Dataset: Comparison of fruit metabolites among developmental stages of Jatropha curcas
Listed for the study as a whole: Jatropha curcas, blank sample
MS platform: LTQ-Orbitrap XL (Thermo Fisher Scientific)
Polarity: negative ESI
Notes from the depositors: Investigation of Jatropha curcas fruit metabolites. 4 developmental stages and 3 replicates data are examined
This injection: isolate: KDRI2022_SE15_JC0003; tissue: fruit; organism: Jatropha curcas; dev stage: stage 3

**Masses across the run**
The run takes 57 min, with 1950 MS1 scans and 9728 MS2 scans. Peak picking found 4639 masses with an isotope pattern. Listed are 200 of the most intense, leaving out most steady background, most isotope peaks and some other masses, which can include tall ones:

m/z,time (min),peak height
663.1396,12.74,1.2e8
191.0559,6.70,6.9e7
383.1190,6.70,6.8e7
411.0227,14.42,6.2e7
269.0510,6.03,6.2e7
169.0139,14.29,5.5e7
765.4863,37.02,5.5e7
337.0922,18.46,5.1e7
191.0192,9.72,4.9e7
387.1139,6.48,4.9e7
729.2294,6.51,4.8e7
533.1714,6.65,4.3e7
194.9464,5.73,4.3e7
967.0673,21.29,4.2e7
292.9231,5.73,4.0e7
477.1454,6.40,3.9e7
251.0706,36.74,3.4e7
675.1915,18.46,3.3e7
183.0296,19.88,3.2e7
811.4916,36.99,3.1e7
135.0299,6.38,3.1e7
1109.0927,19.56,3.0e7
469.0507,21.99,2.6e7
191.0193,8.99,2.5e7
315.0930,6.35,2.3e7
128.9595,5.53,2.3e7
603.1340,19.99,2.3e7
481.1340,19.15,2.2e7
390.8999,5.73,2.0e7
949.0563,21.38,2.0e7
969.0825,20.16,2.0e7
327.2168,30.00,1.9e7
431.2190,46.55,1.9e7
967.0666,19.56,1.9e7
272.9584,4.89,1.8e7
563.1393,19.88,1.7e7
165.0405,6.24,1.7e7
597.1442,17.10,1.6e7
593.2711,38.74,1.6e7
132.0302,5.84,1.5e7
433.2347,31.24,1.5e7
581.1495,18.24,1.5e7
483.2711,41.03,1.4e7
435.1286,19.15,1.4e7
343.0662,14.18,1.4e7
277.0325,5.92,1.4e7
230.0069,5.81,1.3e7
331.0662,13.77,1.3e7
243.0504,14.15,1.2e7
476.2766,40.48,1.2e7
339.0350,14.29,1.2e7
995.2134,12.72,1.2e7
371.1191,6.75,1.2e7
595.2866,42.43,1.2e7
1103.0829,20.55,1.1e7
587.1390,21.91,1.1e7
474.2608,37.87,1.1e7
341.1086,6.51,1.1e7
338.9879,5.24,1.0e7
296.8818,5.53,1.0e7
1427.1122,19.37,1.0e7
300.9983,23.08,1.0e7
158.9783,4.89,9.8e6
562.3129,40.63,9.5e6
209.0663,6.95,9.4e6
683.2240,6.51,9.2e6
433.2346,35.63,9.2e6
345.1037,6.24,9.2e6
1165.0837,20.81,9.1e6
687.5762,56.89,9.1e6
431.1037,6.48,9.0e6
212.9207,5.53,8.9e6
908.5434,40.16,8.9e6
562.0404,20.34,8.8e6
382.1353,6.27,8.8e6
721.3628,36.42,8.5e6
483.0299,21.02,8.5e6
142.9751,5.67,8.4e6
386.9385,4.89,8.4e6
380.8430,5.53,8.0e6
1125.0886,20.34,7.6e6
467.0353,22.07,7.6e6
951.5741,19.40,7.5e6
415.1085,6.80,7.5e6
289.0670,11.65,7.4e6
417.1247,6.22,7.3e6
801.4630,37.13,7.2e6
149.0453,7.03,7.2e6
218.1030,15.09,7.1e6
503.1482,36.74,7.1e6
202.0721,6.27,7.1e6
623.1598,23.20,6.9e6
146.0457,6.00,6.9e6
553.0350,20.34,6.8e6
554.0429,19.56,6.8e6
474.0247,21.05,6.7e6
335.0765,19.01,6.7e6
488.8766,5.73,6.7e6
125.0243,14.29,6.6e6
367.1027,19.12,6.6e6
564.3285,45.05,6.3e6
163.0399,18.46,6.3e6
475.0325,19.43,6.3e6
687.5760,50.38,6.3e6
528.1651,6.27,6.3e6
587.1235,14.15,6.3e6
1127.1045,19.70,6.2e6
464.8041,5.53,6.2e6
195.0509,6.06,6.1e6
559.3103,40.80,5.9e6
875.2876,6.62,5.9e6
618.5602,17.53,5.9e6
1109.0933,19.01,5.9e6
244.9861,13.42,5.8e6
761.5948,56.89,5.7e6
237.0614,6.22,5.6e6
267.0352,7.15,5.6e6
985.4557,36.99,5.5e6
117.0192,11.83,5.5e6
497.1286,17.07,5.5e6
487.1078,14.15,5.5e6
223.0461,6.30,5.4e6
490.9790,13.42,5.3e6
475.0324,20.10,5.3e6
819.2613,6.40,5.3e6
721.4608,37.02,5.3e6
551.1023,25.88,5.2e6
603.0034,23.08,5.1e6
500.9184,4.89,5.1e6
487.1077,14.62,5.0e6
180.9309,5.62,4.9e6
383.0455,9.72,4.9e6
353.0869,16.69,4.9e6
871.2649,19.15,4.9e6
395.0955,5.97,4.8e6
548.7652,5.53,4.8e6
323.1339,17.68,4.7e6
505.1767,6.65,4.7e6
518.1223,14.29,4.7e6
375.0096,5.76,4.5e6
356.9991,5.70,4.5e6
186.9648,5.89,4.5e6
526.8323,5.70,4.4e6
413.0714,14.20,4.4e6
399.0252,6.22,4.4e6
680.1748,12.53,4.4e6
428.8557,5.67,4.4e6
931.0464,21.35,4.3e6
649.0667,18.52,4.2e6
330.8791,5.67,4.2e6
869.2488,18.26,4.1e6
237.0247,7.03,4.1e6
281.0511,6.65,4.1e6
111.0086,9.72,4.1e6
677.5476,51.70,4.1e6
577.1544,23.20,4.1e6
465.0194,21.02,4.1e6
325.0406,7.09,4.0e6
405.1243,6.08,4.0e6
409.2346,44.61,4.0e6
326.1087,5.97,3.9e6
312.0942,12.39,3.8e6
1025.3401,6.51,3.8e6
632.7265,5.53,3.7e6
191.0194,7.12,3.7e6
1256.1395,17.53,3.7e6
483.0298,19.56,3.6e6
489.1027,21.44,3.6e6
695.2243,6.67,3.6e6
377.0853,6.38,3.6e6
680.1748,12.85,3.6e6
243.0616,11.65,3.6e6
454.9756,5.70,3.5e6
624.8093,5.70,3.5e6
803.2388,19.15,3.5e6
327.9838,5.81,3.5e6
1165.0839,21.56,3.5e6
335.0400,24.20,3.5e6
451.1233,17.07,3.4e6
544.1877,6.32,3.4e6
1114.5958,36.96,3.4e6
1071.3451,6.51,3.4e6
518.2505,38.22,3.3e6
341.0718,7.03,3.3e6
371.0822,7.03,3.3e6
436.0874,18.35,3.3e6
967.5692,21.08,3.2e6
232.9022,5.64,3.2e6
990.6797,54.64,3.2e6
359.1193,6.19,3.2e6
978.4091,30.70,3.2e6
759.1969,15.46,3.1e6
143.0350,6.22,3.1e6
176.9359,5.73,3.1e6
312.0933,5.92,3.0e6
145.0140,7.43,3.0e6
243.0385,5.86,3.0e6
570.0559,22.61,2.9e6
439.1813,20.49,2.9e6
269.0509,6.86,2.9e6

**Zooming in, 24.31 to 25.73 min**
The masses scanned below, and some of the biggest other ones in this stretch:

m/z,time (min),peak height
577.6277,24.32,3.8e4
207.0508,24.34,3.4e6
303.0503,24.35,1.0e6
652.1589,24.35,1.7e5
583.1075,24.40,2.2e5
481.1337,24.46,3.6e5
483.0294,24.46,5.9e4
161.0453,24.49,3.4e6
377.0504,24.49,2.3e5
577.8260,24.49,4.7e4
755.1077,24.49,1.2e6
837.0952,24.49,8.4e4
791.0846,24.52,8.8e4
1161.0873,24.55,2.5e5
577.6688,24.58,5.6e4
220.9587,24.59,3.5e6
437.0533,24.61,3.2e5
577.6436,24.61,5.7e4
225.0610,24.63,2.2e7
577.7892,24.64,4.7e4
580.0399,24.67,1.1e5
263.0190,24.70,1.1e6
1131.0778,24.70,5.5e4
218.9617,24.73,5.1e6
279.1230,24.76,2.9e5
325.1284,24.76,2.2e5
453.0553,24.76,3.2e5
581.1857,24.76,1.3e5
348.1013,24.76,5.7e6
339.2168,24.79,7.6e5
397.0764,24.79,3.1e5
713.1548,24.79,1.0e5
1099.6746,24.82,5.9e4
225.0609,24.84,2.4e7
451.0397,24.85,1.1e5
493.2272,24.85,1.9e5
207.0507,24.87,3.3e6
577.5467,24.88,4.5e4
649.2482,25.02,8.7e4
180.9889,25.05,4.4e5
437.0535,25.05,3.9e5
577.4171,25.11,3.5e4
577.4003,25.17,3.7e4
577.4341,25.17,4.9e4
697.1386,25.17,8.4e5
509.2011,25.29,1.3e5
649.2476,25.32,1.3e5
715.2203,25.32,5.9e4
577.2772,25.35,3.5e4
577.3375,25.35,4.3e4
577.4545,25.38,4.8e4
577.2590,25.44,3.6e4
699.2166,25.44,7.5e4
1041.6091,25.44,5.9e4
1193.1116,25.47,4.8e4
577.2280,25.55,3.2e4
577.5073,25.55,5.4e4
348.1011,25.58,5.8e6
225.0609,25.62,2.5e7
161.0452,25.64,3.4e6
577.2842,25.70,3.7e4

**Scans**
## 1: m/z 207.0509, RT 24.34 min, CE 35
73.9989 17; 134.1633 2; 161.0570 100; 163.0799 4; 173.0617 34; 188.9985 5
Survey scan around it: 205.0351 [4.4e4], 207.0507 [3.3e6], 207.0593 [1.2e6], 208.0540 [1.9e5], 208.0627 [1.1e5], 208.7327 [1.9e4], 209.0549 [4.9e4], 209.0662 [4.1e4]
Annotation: Ion formula probably C7H11O7-. Another ion of the same compound would help confirm this. Much of the strong signal is not assigned to this ion.

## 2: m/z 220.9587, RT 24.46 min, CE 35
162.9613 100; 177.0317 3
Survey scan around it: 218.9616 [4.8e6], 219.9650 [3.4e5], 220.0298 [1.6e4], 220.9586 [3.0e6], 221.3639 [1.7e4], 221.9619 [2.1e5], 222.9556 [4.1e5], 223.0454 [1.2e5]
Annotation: The ion is C8H5Cl2O3-. What was isolated is the M+2 isotope of that ion.

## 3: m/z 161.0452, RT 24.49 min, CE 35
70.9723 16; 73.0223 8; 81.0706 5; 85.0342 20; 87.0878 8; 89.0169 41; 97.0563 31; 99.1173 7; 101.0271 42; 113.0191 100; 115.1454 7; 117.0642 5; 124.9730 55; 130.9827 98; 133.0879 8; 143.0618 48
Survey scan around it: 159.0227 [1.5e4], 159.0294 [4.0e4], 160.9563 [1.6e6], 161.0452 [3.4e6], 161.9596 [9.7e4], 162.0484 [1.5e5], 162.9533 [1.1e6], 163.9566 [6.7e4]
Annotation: Ion formula probably C6H9O5-. A better scan would help confirm this. Much of the strong signal is not assigned to this ion.

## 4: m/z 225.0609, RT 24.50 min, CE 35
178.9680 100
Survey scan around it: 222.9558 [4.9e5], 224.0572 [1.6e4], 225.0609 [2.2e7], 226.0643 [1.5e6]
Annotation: Ion formula probably C7H13O8-. A better scan would help confirm this. Much of the strong signal is not assigned to this ion.

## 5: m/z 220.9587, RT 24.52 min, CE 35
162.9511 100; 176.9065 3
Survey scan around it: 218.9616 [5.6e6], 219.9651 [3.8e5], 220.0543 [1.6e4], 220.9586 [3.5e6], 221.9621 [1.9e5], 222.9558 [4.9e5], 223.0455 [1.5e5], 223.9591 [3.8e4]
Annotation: The ion is C8H5Cl2O3-. What was isolated is the M+2 isotope of that ion.

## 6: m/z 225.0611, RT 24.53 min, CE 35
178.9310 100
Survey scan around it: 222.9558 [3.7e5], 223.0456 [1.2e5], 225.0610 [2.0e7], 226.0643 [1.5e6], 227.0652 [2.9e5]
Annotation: Ion formula probably C7H13O8-. A better scan would help confirm this. Much of the strong signal is not assigned to this ion.

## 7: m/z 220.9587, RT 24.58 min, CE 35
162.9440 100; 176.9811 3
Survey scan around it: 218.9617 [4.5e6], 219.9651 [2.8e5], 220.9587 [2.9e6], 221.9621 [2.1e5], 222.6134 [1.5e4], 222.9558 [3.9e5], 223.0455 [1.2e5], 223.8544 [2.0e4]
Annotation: The ion is C8H5Cl2O3-. What was isolated is the M+2 isotope of that ion.

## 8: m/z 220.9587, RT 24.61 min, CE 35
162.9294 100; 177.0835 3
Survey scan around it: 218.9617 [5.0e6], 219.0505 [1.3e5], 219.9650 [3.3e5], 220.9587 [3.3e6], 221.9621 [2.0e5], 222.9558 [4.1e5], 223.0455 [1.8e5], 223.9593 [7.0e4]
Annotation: The ion is C8H5Cl2O3-. What was isolated is the M+2 isotope of that ion.

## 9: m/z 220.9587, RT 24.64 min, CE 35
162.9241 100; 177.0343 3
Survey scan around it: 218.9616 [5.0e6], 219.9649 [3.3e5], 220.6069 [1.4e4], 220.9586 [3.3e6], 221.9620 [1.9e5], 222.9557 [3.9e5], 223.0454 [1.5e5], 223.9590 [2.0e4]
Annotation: The ion is C8H5Cl2O3-. What was isolated is the M+2 isotope of that ion.

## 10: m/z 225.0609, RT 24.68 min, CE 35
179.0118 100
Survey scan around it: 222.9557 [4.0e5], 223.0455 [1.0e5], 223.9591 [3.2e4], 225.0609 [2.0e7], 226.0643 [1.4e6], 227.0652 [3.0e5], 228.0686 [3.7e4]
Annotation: Ion formula probably C7H13O8-. A better scan would help confirm this. Much of the strong signal is not assigned to this ion.

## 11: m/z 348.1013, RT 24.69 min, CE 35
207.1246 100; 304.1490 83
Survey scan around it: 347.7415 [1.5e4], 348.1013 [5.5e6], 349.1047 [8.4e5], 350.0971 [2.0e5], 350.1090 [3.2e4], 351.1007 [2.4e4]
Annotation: Ion formula probably C16H18N3O4S-. A better scan would help confirm this.

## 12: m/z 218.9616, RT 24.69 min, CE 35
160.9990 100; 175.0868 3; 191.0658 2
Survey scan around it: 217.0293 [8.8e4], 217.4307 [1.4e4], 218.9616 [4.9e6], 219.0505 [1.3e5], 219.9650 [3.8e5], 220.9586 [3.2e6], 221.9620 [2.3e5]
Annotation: Ion formula probably C8H5Cl2O3-. A better scan would help confirm this. Much of the strong signal is not assigned to this ion.

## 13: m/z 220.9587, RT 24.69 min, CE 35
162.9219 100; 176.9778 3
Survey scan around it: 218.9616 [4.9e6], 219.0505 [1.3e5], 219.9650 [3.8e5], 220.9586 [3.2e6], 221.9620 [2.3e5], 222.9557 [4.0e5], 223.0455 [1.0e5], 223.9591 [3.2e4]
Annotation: Ion formula probably C8H5Cl2O3-. What was isolated is the M+2 isotope of that ion.

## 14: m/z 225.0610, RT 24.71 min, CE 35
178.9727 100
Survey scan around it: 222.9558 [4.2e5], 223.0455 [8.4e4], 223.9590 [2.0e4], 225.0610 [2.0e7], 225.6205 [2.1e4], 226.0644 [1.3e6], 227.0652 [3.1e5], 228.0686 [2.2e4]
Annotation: Ion formula probably C7H13O8-. A better scan would help confirm this. Much of the strong signal is not assigned to this ion.

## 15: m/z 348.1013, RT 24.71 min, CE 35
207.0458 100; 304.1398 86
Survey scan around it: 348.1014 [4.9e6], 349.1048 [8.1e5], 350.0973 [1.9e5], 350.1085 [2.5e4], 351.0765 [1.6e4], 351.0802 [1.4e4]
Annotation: Tentatively Ampicillin, CC1(C)SC2C(NC(=O)C(N)c3ccccc3)C(=O)N2C1C(=O)O or a related isomer (C16H19N3O4S, [M-H]-). A better scan would help confirm this. (p = 0.56)

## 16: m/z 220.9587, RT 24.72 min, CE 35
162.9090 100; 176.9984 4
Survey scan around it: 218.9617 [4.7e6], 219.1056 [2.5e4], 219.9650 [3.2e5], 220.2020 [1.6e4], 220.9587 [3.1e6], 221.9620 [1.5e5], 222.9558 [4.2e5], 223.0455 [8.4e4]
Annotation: The ion is C8H5Cl2O3-. What was isolated is the M+2 isotope of that ion.

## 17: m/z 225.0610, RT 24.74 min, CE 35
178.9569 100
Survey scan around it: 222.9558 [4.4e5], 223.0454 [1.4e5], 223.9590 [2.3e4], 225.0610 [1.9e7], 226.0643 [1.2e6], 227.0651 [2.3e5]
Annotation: Ion formula probably C7H13O8-. A better scan would help confirm this. Much of the strong signal is not assigned to this ion.

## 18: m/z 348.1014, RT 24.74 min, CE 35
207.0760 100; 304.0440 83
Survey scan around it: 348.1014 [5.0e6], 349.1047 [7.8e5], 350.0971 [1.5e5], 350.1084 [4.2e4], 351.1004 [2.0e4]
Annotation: Tentatively Ampicillin, CC1(C)SC2C(NC(=O)C(N)c3ccccc3)C(=O)N2C1C(=O)O or a related isomer (C16H19N3O4S, [M-H]-). A better scan would help confirm this. (p = 0.56).
Assigned peaks:
  207.0760 C10H11N2O3-

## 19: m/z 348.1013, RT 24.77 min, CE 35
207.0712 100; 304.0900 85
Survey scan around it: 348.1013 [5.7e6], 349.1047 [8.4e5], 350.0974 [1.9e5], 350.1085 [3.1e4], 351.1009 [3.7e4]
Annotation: Ion formula probably C16H18N3O4S-. A better scan would help confirm this.

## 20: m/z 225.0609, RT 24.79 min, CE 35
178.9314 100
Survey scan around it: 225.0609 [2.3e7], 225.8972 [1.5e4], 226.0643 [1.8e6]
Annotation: Ion formula probably C7H13O8-. A better scan would help confirm this. Much of the strong signal is not assigned to this ion.

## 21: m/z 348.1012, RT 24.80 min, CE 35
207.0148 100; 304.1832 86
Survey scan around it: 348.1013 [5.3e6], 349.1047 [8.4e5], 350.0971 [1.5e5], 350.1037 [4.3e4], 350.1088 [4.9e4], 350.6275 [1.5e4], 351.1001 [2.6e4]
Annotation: Tentatively Ampicillin, CC1(C)SC2C(NC(=O)C(N)c3ccccc3)C(=O)N2C1C(=O)O or a related isomer (C16H19N3O4S, [M-H]-). A better scan would help confirm this. (p = 0.56)

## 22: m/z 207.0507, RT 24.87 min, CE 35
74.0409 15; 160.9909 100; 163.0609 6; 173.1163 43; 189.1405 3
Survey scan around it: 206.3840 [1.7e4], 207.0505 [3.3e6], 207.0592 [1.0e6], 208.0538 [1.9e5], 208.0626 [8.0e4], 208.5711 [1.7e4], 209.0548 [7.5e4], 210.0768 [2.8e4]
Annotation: Ion formula probably C7H11O7-. Another ion of the same compound would help confirm this. Much of the strong signal is not assigned to this ion.

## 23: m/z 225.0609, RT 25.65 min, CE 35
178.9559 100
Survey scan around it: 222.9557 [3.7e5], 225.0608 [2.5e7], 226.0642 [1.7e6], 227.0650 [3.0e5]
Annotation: Ion formula probably C7H13O8-. A better scan would help confirm this. Much of the strong signal is not assigned to this ion.

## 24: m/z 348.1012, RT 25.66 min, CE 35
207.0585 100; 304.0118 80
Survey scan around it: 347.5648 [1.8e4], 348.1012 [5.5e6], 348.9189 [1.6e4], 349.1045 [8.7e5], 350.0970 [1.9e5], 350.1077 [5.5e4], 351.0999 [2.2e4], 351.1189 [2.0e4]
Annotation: Tentatively Ampicillin, CC1(C)SC2C(NC(=O)C(N)c3ccccc3)C(=O)N2C1C(=O)O or a related isomer (C16H19N3O4S, [M-H]-). A better scan would help confirm this. (p = 0.68).
Assigned peaks:
  207.0585 C10H11N2OS-

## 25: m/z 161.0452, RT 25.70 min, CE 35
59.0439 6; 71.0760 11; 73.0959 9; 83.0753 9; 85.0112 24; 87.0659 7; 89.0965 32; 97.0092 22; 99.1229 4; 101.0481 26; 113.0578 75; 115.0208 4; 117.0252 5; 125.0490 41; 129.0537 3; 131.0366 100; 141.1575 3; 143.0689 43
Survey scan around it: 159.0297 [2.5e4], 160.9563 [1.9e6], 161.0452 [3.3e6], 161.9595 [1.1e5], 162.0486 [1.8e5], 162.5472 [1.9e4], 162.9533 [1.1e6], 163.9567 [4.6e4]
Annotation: Ion formula probably C6H9O5-. A better scan would help confirm this. Much of the strong signal is not assigned to this ion.

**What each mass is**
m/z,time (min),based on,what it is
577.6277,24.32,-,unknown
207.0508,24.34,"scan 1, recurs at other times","tentatively C7H11O7- (the spectrum may be mixed) (perhaps background, or a peak's tail)"
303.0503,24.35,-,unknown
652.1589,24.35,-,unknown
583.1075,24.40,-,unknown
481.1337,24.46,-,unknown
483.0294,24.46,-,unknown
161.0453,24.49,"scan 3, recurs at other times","tentatively C6H9O5- (the spectrum may be mixed) (perhaps background, or a peak's tail)"
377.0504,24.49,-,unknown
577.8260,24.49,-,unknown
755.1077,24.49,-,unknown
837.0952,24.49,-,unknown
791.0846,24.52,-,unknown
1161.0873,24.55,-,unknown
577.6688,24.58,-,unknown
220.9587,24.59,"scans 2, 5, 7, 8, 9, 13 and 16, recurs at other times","perhaps an isotope peak of C8H5Cl2O3- (perhaps background, or a peak's tail)"
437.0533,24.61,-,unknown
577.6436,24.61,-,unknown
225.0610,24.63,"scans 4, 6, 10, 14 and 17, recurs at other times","tentatively C7H13O8- (the spectrum may be mixed) (perhaps background, or a peak's tail)"
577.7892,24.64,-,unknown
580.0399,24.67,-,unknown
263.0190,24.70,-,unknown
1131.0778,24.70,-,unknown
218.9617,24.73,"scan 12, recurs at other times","tentatively C8H5Cl2O3- (the spectrum may be mixed) (perhaps background, or a peak's tail)"
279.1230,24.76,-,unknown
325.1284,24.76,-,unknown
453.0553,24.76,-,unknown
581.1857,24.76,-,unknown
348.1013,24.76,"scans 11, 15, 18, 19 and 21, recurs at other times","tentatively Ampicillin or an isomer, C16H19N3O4S [M-H]- (perhaps background, or a peak's tail)"
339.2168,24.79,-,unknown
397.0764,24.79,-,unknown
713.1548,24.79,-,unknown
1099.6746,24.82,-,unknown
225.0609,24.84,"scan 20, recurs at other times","tentatively C7H13O8- (the spectrum may be mixed) (perhaps background, or a peak's tail)"
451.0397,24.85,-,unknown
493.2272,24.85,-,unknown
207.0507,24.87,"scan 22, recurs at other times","tentatively C7H11O7- (the spectrum may be mixed) (perhaps background, or a peak's tail)"
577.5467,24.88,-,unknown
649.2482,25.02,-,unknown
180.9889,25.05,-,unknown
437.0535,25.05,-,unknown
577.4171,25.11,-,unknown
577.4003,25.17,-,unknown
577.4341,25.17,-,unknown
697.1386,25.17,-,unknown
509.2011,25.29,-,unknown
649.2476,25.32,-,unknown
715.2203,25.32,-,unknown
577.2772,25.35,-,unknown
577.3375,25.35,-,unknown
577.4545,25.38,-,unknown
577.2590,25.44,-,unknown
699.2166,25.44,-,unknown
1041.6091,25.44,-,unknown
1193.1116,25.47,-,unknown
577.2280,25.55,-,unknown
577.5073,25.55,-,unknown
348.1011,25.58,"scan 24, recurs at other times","tentatively Ampicillin or an isomer, C16H19N3O4S [M-H]- (perhaps background, or a peak's tail)"
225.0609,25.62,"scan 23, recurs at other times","tentatively C7H13O8- (the spectrum may be mixed) (perhaps background, or a peak's tail)"
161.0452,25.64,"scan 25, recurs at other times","tentatively C6H9O5- (the spectrum may be mixed) (perhaps background, or a peak's tail)"
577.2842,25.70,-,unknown